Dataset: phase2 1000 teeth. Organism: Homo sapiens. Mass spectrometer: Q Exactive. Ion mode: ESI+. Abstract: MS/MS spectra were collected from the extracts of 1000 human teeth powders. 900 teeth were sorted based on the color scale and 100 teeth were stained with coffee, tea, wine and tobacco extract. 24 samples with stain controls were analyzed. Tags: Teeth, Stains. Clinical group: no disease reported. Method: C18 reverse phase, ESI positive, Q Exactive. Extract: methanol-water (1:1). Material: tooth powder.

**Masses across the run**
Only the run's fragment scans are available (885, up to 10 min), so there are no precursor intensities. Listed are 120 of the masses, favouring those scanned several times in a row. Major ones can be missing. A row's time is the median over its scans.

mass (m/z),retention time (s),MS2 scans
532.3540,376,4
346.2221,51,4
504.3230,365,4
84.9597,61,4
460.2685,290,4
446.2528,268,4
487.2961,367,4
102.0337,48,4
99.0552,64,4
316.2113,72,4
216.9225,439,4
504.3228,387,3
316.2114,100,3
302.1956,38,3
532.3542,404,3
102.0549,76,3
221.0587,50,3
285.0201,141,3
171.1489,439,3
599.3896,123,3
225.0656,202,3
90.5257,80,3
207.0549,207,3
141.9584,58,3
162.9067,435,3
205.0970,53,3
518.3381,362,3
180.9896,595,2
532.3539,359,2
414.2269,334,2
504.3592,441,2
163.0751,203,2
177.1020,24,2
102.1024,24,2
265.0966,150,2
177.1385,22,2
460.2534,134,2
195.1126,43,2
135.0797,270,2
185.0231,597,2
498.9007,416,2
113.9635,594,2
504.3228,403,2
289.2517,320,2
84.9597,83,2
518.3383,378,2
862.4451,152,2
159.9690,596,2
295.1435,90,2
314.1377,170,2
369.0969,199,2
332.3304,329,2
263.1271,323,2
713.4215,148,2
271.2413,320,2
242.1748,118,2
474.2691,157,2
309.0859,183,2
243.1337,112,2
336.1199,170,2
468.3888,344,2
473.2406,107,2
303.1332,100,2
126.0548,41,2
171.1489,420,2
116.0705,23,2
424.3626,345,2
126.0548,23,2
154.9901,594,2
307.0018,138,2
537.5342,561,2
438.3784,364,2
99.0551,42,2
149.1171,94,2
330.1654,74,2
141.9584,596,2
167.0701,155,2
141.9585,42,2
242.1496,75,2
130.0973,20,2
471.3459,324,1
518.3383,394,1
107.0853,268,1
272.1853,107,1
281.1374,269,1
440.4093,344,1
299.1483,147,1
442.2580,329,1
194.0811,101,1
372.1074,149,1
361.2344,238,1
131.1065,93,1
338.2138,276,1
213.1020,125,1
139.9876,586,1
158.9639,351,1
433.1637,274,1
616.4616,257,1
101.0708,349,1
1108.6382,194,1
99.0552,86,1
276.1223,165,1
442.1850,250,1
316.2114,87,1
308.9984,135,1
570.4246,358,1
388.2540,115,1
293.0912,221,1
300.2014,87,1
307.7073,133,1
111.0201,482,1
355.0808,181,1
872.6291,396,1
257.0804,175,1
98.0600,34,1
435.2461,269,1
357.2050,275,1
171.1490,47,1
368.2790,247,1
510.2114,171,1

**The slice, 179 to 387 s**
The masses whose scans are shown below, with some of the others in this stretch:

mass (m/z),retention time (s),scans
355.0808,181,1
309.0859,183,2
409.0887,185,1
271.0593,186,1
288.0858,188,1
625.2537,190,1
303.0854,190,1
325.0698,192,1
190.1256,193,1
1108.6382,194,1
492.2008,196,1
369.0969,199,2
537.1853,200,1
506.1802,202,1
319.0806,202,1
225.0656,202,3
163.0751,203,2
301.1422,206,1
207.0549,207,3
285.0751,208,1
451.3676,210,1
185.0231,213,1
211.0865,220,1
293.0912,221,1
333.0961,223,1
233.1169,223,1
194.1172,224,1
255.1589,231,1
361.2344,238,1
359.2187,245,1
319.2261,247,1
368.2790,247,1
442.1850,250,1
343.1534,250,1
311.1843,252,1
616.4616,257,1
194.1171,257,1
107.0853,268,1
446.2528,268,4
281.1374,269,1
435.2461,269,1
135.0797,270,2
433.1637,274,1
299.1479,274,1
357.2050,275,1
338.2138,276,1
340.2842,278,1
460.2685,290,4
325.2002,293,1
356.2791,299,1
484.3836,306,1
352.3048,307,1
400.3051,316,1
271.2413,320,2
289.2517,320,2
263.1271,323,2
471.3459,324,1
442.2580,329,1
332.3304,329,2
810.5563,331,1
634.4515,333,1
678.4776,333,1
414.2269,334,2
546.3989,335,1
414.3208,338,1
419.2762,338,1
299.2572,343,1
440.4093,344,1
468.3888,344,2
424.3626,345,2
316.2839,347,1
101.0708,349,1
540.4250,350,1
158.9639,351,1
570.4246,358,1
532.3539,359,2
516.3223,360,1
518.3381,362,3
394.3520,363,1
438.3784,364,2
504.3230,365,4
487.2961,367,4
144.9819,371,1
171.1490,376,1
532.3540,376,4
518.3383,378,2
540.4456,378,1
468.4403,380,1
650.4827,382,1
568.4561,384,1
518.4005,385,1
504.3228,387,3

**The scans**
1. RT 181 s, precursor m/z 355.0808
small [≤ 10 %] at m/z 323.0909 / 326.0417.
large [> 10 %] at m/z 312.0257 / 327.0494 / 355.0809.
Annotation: Likely formula C19H14O7 ([M+H]+, ion C19H15O7+). Confidence 0.76.
Peak assignments:
  327.0494 C17H11O7+ loss of C2H4
  355.0809 C19H15O7+ precursor

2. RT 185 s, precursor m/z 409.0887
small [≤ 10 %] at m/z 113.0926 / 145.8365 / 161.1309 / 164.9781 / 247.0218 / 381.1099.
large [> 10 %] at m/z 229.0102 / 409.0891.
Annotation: Ion formula C20H18NaO8+; adduct and structure open. Confidence 0.93. Likely class: Coumarinolignans.
Structure candidates for C20H18O8 [M+Na]+, most likely first:
  Cleomiscosin A, COc1cc(C2Oc3c(OC)cc4ccc(=O)oc4c3OC2CO)ccc1O: 28%
  Cleomiscosin B, COc1cc(C2Oc3c(c(OC)cc4ccc(=O)oc34)OC2CO)ccc1O: 8%
  COc1cc(C2Oc3c(CO)cc4ccc(=O)oc4c3OC2CO)ccc1O: 5%
  COc1cc(C2Oc3c(c(CO)cc4ccc(=O)oc34)OC2CO)ccc1O: 5%
  COc1cc(O)cc(C2Oc3c(c(OC)cc4ccc(=O)oc34)OC2CO)c1: 4%
  none of these: 50%
Peak assignments:
  229.0102 C10H6NaO5+ loss of C10H12O3
  247.0218 C10H8NaO6+ loss of C10H10O2
  409.0891 C20H18NaO8+ precursor

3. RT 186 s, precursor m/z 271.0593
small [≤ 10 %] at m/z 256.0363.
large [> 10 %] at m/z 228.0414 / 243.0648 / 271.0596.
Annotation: Ion formula C15H11O5+; adduct and structure open. Confidence 0.99.
Peak assignments:
  228.0414 C13H8O4+•
  243.0648 C14H11O4+ loss of CO
  256.0363 C14H8O5+•
  271.0596 C15H11O5+ precursor

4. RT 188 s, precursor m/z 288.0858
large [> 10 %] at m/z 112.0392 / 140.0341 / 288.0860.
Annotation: Ion formula probably C15H14NO5+. Another ion of the same compound would help confirm this. Confidence 0.86.

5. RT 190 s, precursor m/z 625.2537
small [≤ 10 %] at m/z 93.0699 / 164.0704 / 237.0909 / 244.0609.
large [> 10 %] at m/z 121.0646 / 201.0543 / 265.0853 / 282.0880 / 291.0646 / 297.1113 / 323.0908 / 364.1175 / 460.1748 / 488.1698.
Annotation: Tentatively Cannabisin D, COc1cc(C2c3cc(O)c(OC)cc3C=C(C(=O)NCCc3ccc(O)cc3)C2C(=O)NCCc2ccc(O)cc2)ccc1O or a related isomer (C36H36N2O8, [M+H]+). Confidence 0.52.
Structure candidates for C36H36N2O8 [M+H]+, most likely first:
  Cannabisin D, COc1cc(C2c3cc(O)c(OC)cc3C=C(C(=O)NCCc3ccc(O)cc3)C2C(=O)NCCc2ccc(O)cc2)ccc1O: 32%
  COc1cc(C2c3cc(O)c(OC)cc3C(=CC(=O)NCCc3ccc(O)cc3)C2C(=O)NCCc2ccc(O)cc2)ccc1O: 8%
  Grossamide or its isomer, COc1cc(C2Oc3c(OC)cc(C=CC(=O)NCCc4ccc(O)cc4)cc3C2C(=O)NCCc2ccc(O)cc2)ccc1O: 6%
  Heliotropamide, COc1cc(C=C2C(=O)N(CCc3ccc(O)cc3)C(c3ccc(O)c(OC)c3)C2C(=O)NCCc2ccc(O)cc2)ccc1O: 3%
  COc1cc(C=C(C(=O)NCCc2ccc(O)cc2)C(=Cc2ccc(O)c(OC)c2)C(=O)NCCc2ccc(O)cc2)ccc1O: 3%
  none of these: 48%
Peak assignments:
  93.0699 C7H9+
  121.0646 C8H9O+
  164.0704 C9H10NO2+
  201.0543 C12H9O3+
  237.0909 C16H13O2+
  265.0853 C17H13O3+
  282.0880 C17H14O4+•
  291.0646 C18H11O4+
  297.1113 C18H17O4+
  323.0908 C19H15O5+
  364.1175 C21H18NO5+
  460.1748 C27H26NO6+ loss of C9H11NO2
  488.1698 C28H26NO7+ loss of C8H11NO

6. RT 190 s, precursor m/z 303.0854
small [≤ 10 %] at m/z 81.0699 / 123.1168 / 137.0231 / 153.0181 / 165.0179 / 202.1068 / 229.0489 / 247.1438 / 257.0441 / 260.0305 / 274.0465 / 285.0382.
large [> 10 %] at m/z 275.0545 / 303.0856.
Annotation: Likely formula C16H14O6 ([M+H]+, ion C16H15O6+). Confidence 0.86.
Peak assignments:
  137.0231 C7H5O3+ loss of C9H10O3
  153.0181 C7H5O4+ loss of C9H10O2
  165.0179 C8H5O4+ loss of C8H10O2
  229.0489 C13H9O4+ loss of C3H6O2
  257.0441 C14H9O5+ loss of C2H6O
  275.0545 C14H11O6+ loss of C2H4
  303.0856 C16H15O6+ precursor

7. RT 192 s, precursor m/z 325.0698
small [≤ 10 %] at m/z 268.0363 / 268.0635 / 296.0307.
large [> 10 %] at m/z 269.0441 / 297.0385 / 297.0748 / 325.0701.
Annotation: Ion formula C18H13O6+; adduct and structure open. Confidence 0.98.
Peak assignments:
  269.0441 C15H9O5+ loss of C3H4O
  297.0385 C16H9O6+ loss of C2H4
  297.0748 C17H13O5+ loss of CO
  325.0701 C18H13O6+ precursor

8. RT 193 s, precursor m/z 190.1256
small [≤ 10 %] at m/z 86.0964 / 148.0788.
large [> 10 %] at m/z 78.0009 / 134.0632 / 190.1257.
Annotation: Likely formula C9H19NOS ([M+H]+, ion C9H20NOS+). Confidence 0.87.
Peak assignments:
  78.0009 CH4NOS+ loss of C8H16
  86.0964 C5H12N+ loss of C4H8OS
  134.0632 C5H12NOS+ loss of C4H8
  148.0788 C6H14NOS+ loss of C3H6
  190.1257 C9H20NOS+ precursor

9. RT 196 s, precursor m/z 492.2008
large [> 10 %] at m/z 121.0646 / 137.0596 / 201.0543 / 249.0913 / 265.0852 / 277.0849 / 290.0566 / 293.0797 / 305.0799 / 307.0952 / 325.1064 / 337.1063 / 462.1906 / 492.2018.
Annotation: [M+H]+ of C28H29NO7; best candidate, uncertain: COc1cc(C2Oc3c(OC)cc(C=CC(=O)NCCc4ccc(O)cc4)cc3C2CO)ccc1O. Confidence 0.54. Likely class: 2-arylbenzofuran flavonoids.
Structure candidates for C28H29NO7 [M+H]+, most likely first:
  COc1cc(C2Oc3c(OC)cc(C=CC(=O)NCCc4ccc(O)cc4)cc3C2CO)ccc1O: 54%
  none of these: 46%
Peak assignments:
  121.0646 C8H9O+
  137.0596 C8H9O2+
  201.0543 C12H9O3+
  249.0913 C17H13O2+
  265.0852 C17H13O3+
  277.0849 C18H13O3+
  290.0566 C18H10O4+•
  293.0797 C18H13O4+ loss of C10H17NO3
  305.0799 C19H13O4+ loss of C9H17NO3
  307.0952 C19H15O4+ loss of C9H15NO3
  325.1064 C19H17O5+ loss of C9H13NO2
  337.1063 C20H17O5+ loss of C8H13NO2
  462.1906 C27H28NO6+ loss of CH2O
  492.2018 C28H30NO7+ precursor

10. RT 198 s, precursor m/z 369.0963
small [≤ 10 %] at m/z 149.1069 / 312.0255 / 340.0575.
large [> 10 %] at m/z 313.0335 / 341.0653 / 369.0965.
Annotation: Ion formula C20H17O7+; adduct and structure open. Confidence 0.97.
Peak assignments:
  313.0335 C16H9O7+ loss of C4H8
  341.0653 C18H13O7+ loss of C2H4
  369.0965 C20H17O7+ precursor

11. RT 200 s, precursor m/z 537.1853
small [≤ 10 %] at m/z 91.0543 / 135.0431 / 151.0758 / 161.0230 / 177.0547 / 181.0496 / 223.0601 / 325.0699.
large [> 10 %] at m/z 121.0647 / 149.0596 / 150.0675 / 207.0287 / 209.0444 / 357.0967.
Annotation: Fragments with one fitting formula: 151.0758 C9H11O2+, 121.0647 C8H9O+. Ranked ion formulas (unconfirmed): C28H29N2O9+, score 0.11. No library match.

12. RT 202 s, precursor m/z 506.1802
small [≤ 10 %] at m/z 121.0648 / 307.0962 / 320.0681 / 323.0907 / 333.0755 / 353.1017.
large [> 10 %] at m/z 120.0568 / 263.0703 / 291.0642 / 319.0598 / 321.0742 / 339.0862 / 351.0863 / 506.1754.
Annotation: Ion formula probably C28H28NO8+. Confidence 0.82.
Peak assignments:
  120.0568 C8H8O+•
  121.0648 C8H9O+
  263.0703 C17H11O3+
  291.0642 C18H11O4+
  307.0962 C19H15O4+ loss of C9H13NO4
  319.0598 C19H11O5+ loss of C9H17NO3
  321.0742 C19H13O5+ loss of C9H15NO3
  323.0907 C19H15O5+ loss of C9H13NO3
  333.0755 C20H13O5+ loss of C8H15NO3
  339.0862 C19H15O6+ loss of C9H13NO2
  351.0863 C20H15O6+ loss of C8H13NO2
  353.1017 C20H17O6+ loss of C8H11NO2
  506.1754 C28H28NO8+ precursor

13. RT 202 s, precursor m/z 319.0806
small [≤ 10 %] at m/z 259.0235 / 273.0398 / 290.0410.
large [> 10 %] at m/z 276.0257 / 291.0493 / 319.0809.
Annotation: Best formula C16H14O7 as [M+H]+; not identified further.
Peak assignments:
  273.0398 C14H9O6+ loss of C2H6O
  276.0257 C13H8O7+•
  290.0410 C14H10O7+•
  291.0493 C14H11O7+ loss of C2H4
  319.0809 C16H15O7+ precursor

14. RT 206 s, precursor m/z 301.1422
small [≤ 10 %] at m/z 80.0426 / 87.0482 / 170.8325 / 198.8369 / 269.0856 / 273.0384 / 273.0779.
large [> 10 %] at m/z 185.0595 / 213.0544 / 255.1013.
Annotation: Ion formula probably C18H21O4+. Confidence 0.51.
Structure candidates for C18H20O4 [M+H]+, most likely first:
  2-ethoxy-4-(4-propoxyphenyl)benzoic acid, CCCOc1ccc(-c2ccc(C(=O)O)c(OCC)c2)cc1: 14%
  dihydromollugin methyl ether, COC(=O)c1c2c(c3ccccc3c1OC)OC(C)(C)CC2: 4%
  none of these: 82%
Peak assignments:
  185.0595 C12H9O2+ loss of C6H12O2
  213.0544 C13H9O3+ loss of C5H12O
  255.1013 C16H15O3+ loss of C2H6O

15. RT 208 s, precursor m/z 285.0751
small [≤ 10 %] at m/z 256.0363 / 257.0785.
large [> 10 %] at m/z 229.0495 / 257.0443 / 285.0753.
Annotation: Likely formula C16H12O5 ([M+H]+, ion C16H13O5+). Confidence 0.71.
Peak assignments:
  229.0495 C13H9O4+ loss of C3H4O
  257.0443 C14H9O5+ loss of C2H4
  285.0753 C16H13O5+ precursor

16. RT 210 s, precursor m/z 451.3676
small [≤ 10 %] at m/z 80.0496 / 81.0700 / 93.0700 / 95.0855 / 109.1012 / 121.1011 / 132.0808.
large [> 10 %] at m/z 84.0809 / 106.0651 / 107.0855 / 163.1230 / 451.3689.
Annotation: Ion formula C30H47N2O+; adduct and structure open. Confidence 0.93. Likely class: Prenol lipids.
Peak assignments:
  80.0496 C5H6N+
  81.0700 C6H9+
  84.0809 C5H10N+
  93.0700 C7H9+
  95.0855 C7H11+
  106.0651 C7H8N+
  107.0855 C8H11+
  109.1012 C8H13+
  163.1230 C10H15N2+
  451.3689 C30H47N2O+ precursor

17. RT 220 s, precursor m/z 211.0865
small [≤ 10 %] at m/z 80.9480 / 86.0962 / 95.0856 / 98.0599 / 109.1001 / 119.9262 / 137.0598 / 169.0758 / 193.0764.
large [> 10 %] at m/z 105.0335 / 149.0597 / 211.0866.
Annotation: Ion formula probably C13H11N2O+. This spectrum alone may not be enough to confirm it. Confidence 0.72.
Peak assignments:
  105.0335 C7H5O+ loss of C6H6N2
  169.0758 C11H9N2+ loss of C2H2O
  193.0764 C13H9N2+ loss of H2O
  211.0866 C13H11N2O+ precursor

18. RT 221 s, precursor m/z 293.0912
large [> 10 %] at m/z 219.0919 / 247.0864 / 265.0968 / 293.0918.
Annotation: Likely formula C17H12N2O3 ([M+H]+, ion C17H13N2O3+). Confidence 0.83.
Structure candidates for C17H12N2O3 [M+H]+, most likely first:
  O=C(O)Cc1c2ccccc2n2c1[nH]c(=O)c1ccccc12: 14%
  none of these: 86%
Peak assignments:
  219.0919 C15H11N2+ loss of C2H2O3
  247.0864 C16H11N2O+ loss of CH2O2
  265.0968 C16H13N2O2+ loss of CO
  293.0918 C17H13N2O3+ precursor

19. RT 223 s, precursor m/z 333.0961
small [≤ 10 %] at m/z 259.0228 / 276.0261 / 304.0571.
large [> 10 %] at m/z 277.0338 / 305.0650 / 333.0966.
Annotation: Ion formula probably C17H17O7+. Confidence 0.53.
Peak assignments:
  259.0228 C13H7O6+ loss of C4H10O
  276.0261 C13H8O7+•
  277.0338 C13H9O7+ loss of C4H8
  304.0571 C15H12O7+•
  305.0650 C15H13O7+ loss of C2H4
  333.0966 C17H17O7+ precursor

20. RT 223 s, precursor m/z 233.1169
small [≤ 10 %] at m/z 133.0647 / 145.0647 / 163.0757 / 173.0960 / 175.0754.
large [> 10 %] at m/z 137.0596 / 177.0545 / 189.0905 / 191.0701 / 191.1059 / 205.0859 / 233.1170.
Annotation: Ion formula C14H17O3+; adduct and structure open. Confidence 0.99.
Peak assignments:
  133.0647 C9H9O+ loss of C5H8O2
  137.0596 C8H9O2+ loss of C6H8O
  145.0647 C10H9O+ loss of C4H8O2
  163.0757 C10H11O2+ loss of C4H6O
  173.0960 C12H13O+ loss of C2H4O2
  175.0754 C11H11O2+ loss of C3H6O
  177.0545 C10H9O3+ loss of C4H8
  189.0905 C12H13O2+ loss of C2H4O
  191.0701 C11H11O3+ loss of C3H6
  191.1059 C12H15O2+ loss of C2H2O
  205.0859 C12H13O3+ loss of C2H4
  233.1170 C14H17O3+ precursor

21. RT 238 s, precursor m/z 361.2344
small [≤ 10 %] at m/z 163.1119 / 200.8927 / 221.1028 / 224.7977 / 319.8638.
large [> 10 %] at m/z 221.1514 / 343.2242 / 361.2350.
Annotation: Ion formula probably C20H34NaO4+. Confidence 0.80.
Peak assignments:
  163.1119 C11H15O+ loss of C9H19NaO3
  221.1514 C12H22NaO2+ loss of C8H12O2
  343.2242 C20H32NaO3+ loss of H2O
  361.2350 C20H34NaO4+ precursor

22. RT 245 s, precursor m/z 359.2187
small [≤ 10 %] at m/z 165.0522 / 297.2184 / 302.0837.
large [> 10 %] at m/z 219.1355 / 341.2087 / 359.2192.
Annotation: Likely formula C20H32O4 ([M+Na]+, ion C20H32NaO4+). Confidence 0.98.
Peak assignments:
  219.1355 C12H20NaO2+ loss of C8H12O2
  297.2184 C19H30NaO+ loss of CH2O3
  341.2087 C20H30NaO3+ loss of H2O
  359.2192 C20H32NaO4+ precursor

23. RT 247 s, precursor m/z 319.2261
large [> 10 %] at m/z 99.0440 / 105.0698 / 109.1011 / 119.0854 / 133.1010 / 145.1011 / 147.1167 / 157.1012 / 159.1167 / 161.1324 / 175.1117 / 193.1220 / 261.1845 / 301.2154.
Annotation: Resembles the [M+H]+ spectrum of androstanedione (CC12CCC3C(CCC4CC(=O)CCC43C)C1CCC2=O, m/z 289.2162); the precursor differs by +CH2O. That gives C20H30O3 ([M+H]+). The scaffold is a hypothesis.
Peak assignments:
  105.0698 C8H9+
  109.1011 C8H13+
  119.0854 C9H11+
  133.1010 C10H13+ loss of C10H18O3
  145.1011 C11H13+ loss of C9H18O3
  147.1167 C11H15+ loss of C9H16O3
  157.1012 C12H13+ loss of C8H18O3
  159.1167 C12H15+ loss of C8H16O3
  161.1324 C12H17+ loss of C8H14O3
  175.1117 C12H15O+ loss of C8H16O2
  193.1220 C12H17O2+ loss of C8H14O
  261.1845 C17H25O2+ loss of C3H6O
  301.2154 C20H29O2+ loss of H2O

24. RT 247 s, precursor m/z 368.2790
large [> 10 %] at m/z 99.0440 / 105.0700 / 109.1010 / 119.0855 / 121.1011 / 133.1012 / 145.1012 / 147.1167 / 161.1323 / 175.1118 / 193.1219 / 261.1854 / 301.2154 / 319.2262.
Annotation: Likely formula C21H34O4 ([M+NH4]+, ion C21H38NO4+). Confidence 0.96.
Peak assignments:
  99.0440 C5H7O2+
  105.0700 C8H9+
  109.1010 C8H13+
  119.0855 C9H11+
  121.1011 C9H13+
  133.1012 C10H13+
  145.1012 C11H13+
  147.1167 C11H15+
  161.1323 C12H17+
  175.1118 C12H15O+
  193.1219 C12H17O2+ loss of C9H21NO2
  301.2154 C20H29O2+
  319.2262 C20H31O3+

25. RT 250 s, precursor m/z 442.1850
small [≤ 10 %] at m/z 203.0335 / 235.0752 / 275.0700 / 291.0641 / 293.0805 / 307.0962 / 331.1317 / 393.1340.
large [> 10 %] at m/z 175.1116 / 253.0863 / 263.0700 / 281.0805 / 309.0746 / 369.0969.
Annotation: [M+NH4]+ of C24H24O7; best candidate, uncertain: Butyrolactone I, COC(=O)C1(Cc2ccc(O)c(CC=C(C)C)c2)OC(=O)C(O)=C1c1ccc(O)cc1. Confidence 0.57.
Structure candidates for C24H24O7 [M+NH4]+, most likely first:
  Butyrolactone I, COC(=O)C1(Cc2ccc(O)c(CC=C(C)C)c2)OC(=O)C(O)=C1c1ccc(O)cc1: 57%
  COC(=O)C1(Cc2ccc(CC=C(C)C)c(O)c2)OC(=O)C(O)=C1c1ccc(O)cc1: 3%
  none of these: 40%
Peak assignments:
  175.1116 C12H15O+
  203.0335 C11H7O4+
  235.0752 C16H11O2+
  253.0863 C16H13O3+ loss of C8H15NO4
  263.0700 C17H11O3+ loss of C7H17NO4
  281.0805 C17H13O4+ loss of C7H15NO3
  293.0805 C18H13O4+ loss of C6H15NO3
  307.0962 C19H15O4+ loss of C5H13NO3
  309.0746 C18H13O5+ loss of C6H15NO2
  331.1317 C22H19O3+
  369.0969 C20H17O7+ loss of C4H11N
  393.1340 C23H21O6+

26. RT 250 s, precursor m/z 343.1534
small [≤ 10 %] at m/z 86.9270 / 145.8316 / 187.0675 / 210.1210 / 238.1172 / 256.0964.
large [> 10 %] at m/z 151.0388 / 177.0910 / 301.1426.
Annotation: Likely formula C20H22O5 ([M+H]+, ion C20H23O5+). Confidence 0.94. Likely class: Benzene and substituted derivatives.
Peak assignments:
  151.0388 C8H7O3+ loss of C12H16O2
  177.0910 C11H13O2+ loss of C9H10O3
  301.1426 C18H21O4+ loss of C2H2O

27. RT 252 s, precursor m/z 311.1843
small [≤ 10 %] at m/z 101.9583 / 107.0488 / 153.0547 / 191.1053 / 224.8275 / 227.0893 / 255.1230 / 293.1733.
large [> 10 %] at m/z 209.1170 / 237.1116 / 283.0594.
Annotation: Likely formula C17H26O5 ([M+H]+, ion C17H27O5+). Confidence 0.82.
Peak assignments:
  107.0488 C7H7O+
  153.0547 C8H9O3+ loss of C9H18O2
  209.1170 C12H17O3+ loss of C5H10O2
  237.1116 C13H17O4+ loss of C4H10O
  255.1230 C13H19O5+ loss of C4H8
  293.1733 C17H25O4+ loss of H2O

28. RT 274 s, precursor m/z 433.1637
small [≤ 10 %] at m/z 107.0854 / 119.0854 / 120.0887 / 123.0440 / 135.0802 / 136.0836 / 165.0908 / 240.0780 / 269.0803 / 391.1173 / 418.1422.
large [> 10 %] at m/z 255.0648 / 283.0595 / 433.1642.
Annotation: Likely formula C26H24O6 ([M+H]+, ion C26H25O6+). Confidence 0.98.
Peak assignments:
  107.0854 C8H11+
  119.0854 C9H11+
  135.0802 C9H11O+
  165.0908 C10H13O2+
  255.0648 C15H11O4+ loss of C11H14O2
  269.0803 C16H13O4+ loss of C10H12O2
  283.0595 C16H11O5+ loss of C10H14O
  391.1173 C23H19O6+ loss of C3H6
  433.1642 C26H25O6+ precursor

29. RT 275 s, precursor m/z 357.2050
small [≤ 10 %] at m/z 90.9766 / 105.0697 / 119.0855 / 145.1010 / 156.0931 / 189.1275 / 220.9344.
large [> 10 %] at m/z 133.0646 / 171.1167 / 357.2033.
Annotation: Ion formula C22H29O4+; adduct and structure open. Confidence 0.98. Likely class: Benzene and substituted derivatives.
Peak assignments:
  133.0646 C9H9O+
  145.1010 C11H13+
  171.1167 C13H15+ loss of C9H14O4
  357.2033 C22H29O4+ precursor

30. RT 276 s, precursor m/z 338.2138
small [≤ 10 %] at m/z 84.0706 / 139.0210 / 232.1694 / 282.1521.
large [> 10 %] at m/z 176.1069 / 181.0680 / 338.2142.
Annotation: Precursor loses C4H8 to 282.1521. Ranked ion formulas (unconfirmed): C19H32NO2S+, score 0.87. Top candidate: [M+H]+ of C19H31NO2S. Assuming C19H32NO2S+: peaks explained: 282.1521 C15H24NO2S+, 232.1694 C15H22NO+, 181.0680 C10H13OS+, 176.1069 C11H14NO+, 139.0210 C7H7OS+. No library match.

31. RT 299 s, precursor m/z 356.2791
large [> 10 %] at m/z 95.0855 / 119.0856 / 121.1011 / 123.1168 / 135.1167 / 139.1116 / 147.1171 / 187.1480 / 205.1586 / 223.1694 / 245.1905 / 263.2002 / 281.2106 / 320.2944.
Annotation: Likely formula C20H34O4 ([M+NH4]+, ion C20H38NO4+). Confidence 0.98.
Peak assignments:
  95.0855 C7H11+
  119.0856 C9H11+
  121.1011 C9H13+
  123.1168 C9H15+
  135.1167 C10H15+
  139.1116 C9H15O+
  147.1171 C11H15+
  187.1480 C14H19+
  223.1694 C14H23O2+ loss of C6H15NO2
  245.1905 C17H25O+
  263.2002 C17H27O2+
  281.2106 C17H29O3+ loss of C3H9NO

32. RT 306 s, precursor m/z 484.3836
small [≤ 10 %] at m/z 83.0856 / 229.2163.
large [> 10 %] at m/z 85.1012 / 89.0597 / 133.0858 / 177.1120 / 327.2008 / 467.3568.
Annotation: Tentatively CCCCCCCCCCOCCOCCOCCOCCOCCOCCOCCO or a related isomer (C24H50O8, [M+NH4]+). Confidence 0.65. Likely class: Organooxygen compounds.
Peak assignments:
  83.0856 C6H11+
  85.1012 C6H13+
  89.0597 C4H9O2+
  133.0858 C6H13O3+
  177.1120 C8H17O4+
  229.2163 C14H29O2+
  327.2008 C14H31O8+ loss of C10H23N
  467.3568 C24H51O8+ loss of NH3

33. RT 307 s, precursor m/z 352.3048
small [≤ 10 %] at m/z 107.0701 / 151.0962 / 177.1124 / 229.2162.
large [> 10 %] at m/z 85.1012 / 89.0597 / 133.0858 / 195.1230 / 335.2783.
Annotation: Likely formula C18H38O5 ([M+NH4]+, ion C18H42NO5+). Confidence 0.99. Likely class: Organooxygen compounds.
Structure candidates for C18H38O5 [M+NH4]+, most likely first:
  2-[2-[2-(2-decoxyethoxy)ethoxy]ethoxy]ethanol, CCCCCCCCCCOCCOCCOCCOCCO: 37%
  2-[2-[2-[2-(8-methylnonoxy)ethoxy]ethoxy]ethoxy]ethanol, CC(C)CCCCCCCOCCOCCOCCOCCO: 5%
  none of these: 58%
Peak assignments:
  85.1012 C6H13+
  107.0701 C4H11O3+
  151.0962 C6H15O4+
  195.1230 C8H19O5+ loss of C10H23N
  335.2783 C18H39O5+ loss of NH3

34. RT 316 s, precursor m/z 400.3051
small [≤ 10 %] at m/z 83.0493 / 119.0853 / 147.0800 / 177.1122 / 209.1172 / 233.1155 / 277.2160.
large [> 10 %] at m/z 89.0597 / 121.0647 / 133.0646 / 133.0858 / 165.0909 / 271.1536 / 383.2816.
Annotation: Ion formula C22H42NO5+; adduct and structure open. Confidence 1.00. Likely class: Benzene and substituted derivatives.
Peak assignments:
  83.0493 C5H7O+
  119.0853 C9H11+
  121.0647 C8H9O+
  133.0646 C9H9O+
  147.0800 C10H11O+
  165.0909 C10H13O2+
  209.1172 C12H17O3+
  271.1536 C14H23O5+ loss of C8H19N

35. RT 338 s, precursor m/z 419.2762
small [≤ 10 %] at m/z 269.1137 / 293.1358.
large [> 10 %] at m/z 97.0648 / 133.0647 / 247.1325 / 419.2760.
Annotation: Ion formula probably C23H40NaO5+. Another ion of the same compound would help confirm this. Confidence 0.87.
Peak assignments:
  97.0648 C6H9O+
  133.0647 C9H9O+
  293.1358 C14H22NaO5+ loss of C9H18
  419.2760 C23H40NaO5+ precursor

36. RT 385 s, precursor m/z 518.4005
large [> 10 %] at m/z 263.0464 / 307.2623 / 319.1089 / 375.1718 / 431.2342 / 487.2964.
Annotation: Ion formula probably C26H57NNaO7+. Another ion of the same compound would help confirm this. Some main peaks are unassigned, so the spectrum may be mixed.

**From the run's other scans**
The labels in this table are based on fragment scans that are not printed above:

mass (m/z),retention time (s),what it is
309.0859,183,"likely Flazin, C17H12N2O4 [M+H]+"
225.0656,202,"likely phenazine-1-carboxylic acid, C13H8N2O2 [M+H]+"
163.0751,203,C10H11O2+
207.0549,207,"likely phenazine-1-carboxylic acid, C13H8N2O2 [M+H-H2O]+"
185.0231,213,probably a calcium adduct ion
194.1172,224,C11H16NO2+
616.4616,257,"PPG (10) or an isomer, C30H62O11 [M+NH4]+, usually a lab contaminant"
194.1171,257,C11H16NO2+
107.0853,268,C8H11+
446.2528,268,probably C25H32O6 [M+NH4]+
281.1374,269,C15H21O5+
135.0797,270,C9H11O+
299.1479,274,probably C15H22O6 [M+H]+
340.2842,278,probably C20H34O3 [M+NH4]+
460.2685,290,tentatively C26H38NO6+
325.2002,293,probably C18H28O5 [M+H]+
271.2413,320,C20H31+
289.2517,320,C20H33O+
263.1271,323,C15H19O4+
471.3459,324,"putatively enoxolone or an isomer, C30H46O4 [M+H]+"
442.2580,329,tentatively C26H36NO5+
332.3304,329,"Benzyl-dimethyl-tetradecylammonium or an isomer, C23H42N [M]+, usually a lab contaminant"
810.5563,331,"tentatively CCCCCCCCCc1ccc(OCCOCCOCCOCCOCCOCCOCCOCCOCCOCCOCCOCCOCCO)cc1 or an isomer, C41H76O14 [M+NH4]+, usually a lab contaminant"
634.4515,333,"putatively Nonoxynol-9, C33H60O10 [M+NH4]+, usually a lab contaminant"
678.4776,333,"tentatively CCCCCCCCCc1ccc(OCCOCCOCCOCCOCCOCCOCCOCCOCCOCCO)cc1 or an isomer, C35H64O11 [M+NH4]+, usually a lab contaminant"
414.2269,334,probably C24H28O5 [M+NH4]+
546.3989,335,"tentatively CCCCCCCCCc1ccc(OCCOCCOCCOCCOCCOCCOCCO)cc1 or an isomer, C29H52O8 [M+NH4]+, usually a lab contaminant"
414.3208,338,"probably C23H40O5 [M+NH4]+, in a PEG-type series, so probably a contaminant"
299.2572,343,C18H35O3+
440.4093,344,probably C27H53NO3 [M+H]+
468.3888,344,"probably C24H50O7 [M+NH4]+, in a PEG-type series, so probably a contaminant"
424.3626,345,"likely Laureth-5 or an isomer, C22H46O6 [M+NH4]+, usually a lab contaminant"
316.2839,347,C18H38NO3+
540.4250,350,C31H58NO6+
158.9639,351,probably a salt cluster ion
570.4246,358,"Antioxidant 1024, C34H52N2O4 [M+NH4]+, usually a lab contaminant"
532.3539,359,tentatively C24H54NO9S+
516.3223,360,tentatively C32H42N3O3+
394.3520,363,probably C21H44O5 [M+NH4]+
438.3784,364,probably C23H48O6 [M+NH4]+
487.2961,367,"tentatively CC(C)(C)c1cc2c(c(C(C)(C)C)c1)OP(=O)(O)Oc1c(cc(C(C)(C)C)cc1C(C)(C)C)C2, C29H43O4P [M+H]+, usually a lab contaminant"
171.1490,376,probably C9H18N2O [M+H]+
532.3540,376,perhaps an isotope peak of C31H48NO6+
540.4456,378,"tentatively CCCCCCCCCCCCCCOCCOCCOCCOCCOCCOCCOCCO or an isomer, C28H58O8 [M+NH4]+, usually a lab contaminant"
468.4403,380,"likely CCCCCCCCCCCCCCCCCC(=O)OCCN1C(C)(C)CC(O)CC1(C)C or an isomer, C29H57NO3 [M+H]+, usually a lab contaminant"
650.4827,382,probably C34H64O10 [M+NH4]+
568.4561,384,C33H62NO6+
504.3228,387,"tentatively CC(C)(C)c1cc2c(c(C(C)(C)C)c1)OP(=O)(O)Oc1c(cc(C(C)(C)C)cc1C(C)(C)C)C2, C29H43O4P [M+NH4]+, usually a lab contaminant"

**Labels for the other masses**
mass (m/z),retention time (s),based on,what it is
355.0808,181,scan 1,probably C19H14O7 [M+H]+
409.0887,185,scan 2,C20H18NaO8+
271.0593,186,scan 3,C15H11O5+
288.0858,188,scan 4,tentatively C15H14NO5+
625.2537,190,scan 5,"tentatively Cannabisin D or an isomer, C36H36N2O8 [M+H]+"
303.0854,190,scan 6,probably C16H14O6 [M+H]+
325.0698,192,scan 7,C18H13O6+
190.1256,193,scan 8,probably C9H19NOS [M+H]+
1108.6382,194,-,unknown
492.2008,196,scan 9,"tentatively COc1cc(C2Oc3c(OC)cc(C=CC(=O)NCCc4ccc(O)cc4)cc3C2CO)ccc1O, C28H29NO7 [M+H]+"
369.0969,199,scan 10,C20H17O7+
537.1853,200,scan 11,unknown
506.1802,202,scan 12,tentatively C28H28NO8+
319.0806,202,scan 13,probably C16H14O7 [M+H]+
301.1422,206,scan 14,tentatively C18H21O4+
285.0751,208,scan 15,probably C16H12O5 [M+H]+
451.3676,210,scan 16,C30H47N2O+
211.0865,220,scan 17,tentatively C13H11N2O+
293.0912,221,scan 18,probably C17H12N2O3 [M+H]+
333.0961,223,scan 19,tentatively C17H17O7+
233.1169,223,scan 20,C14H17O3+
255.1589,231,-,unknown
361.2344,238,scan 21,tentatively C20H34NaO4+
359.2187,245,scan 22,probably C20H32O4 [M+Na]+
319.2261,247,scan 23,probably C20H30O3 [M+H]+
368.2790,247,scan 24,probably C21H34O4 [M+NH4]+
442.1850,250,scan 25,"tentatively Butyrolactone I, C24H24O7 [M+NH4]+"
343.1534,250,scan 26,probably C20H22O5 [M+H]+
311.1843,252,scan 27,probably C17H26O5 [M+H]+
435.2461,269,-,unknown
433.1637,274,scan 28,probably C26H24O6 [M+H]+
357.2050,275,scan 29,C22H29O4+
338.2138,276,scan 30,unknown
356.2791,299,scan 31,probably C20H34O4 [M+NH4]+
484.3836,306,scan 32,"tentatively CCCCCCCCCCOCCOCCOCCOCCOCCOCCOCCO or an isomer, C24H50O8 [M+NH4]+, usually a lab contaminant"
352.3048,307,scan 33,probably C18H38O5 [M+NH4]+
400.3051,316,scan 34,C22H42NO5+
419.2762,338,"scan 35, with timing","probably [M+Na]+ of the molecule that gives 414.3208 (C23H40O5), in a PEG-type series, so probably a contaminant"
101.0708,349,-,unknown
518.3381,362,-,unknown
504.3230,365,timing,"probably [M+NH4]+ of the molecule that gives 487.2961 (C29H43O4P), usually a lab contaminant"
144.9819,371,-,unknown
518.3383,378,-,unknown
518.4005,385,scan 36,tentatively C26H57NNaO7+ (the spectrum may be mixed)

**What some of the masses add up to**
- At 338 s, 2 masses probably come from one molecule, C23H40O5, in a PEG-type series, so probably a contaminant: 414.3208 [M+NH4]+ and 419.2762 [M+Na]+.
- At 367 s, 2 masses probably come from one molecule, tentatively CC(C)(C)c1cc2c(c(C(C)(C)C)c1)OP(=O)(O)Oc1c(cc(C(C)(C)C)cc1C(C)(C)C)C2 (C29H43O4P), usually a lab contaminant: 487.2961 [M+H]+ and 504.3230 [M+NH4]+.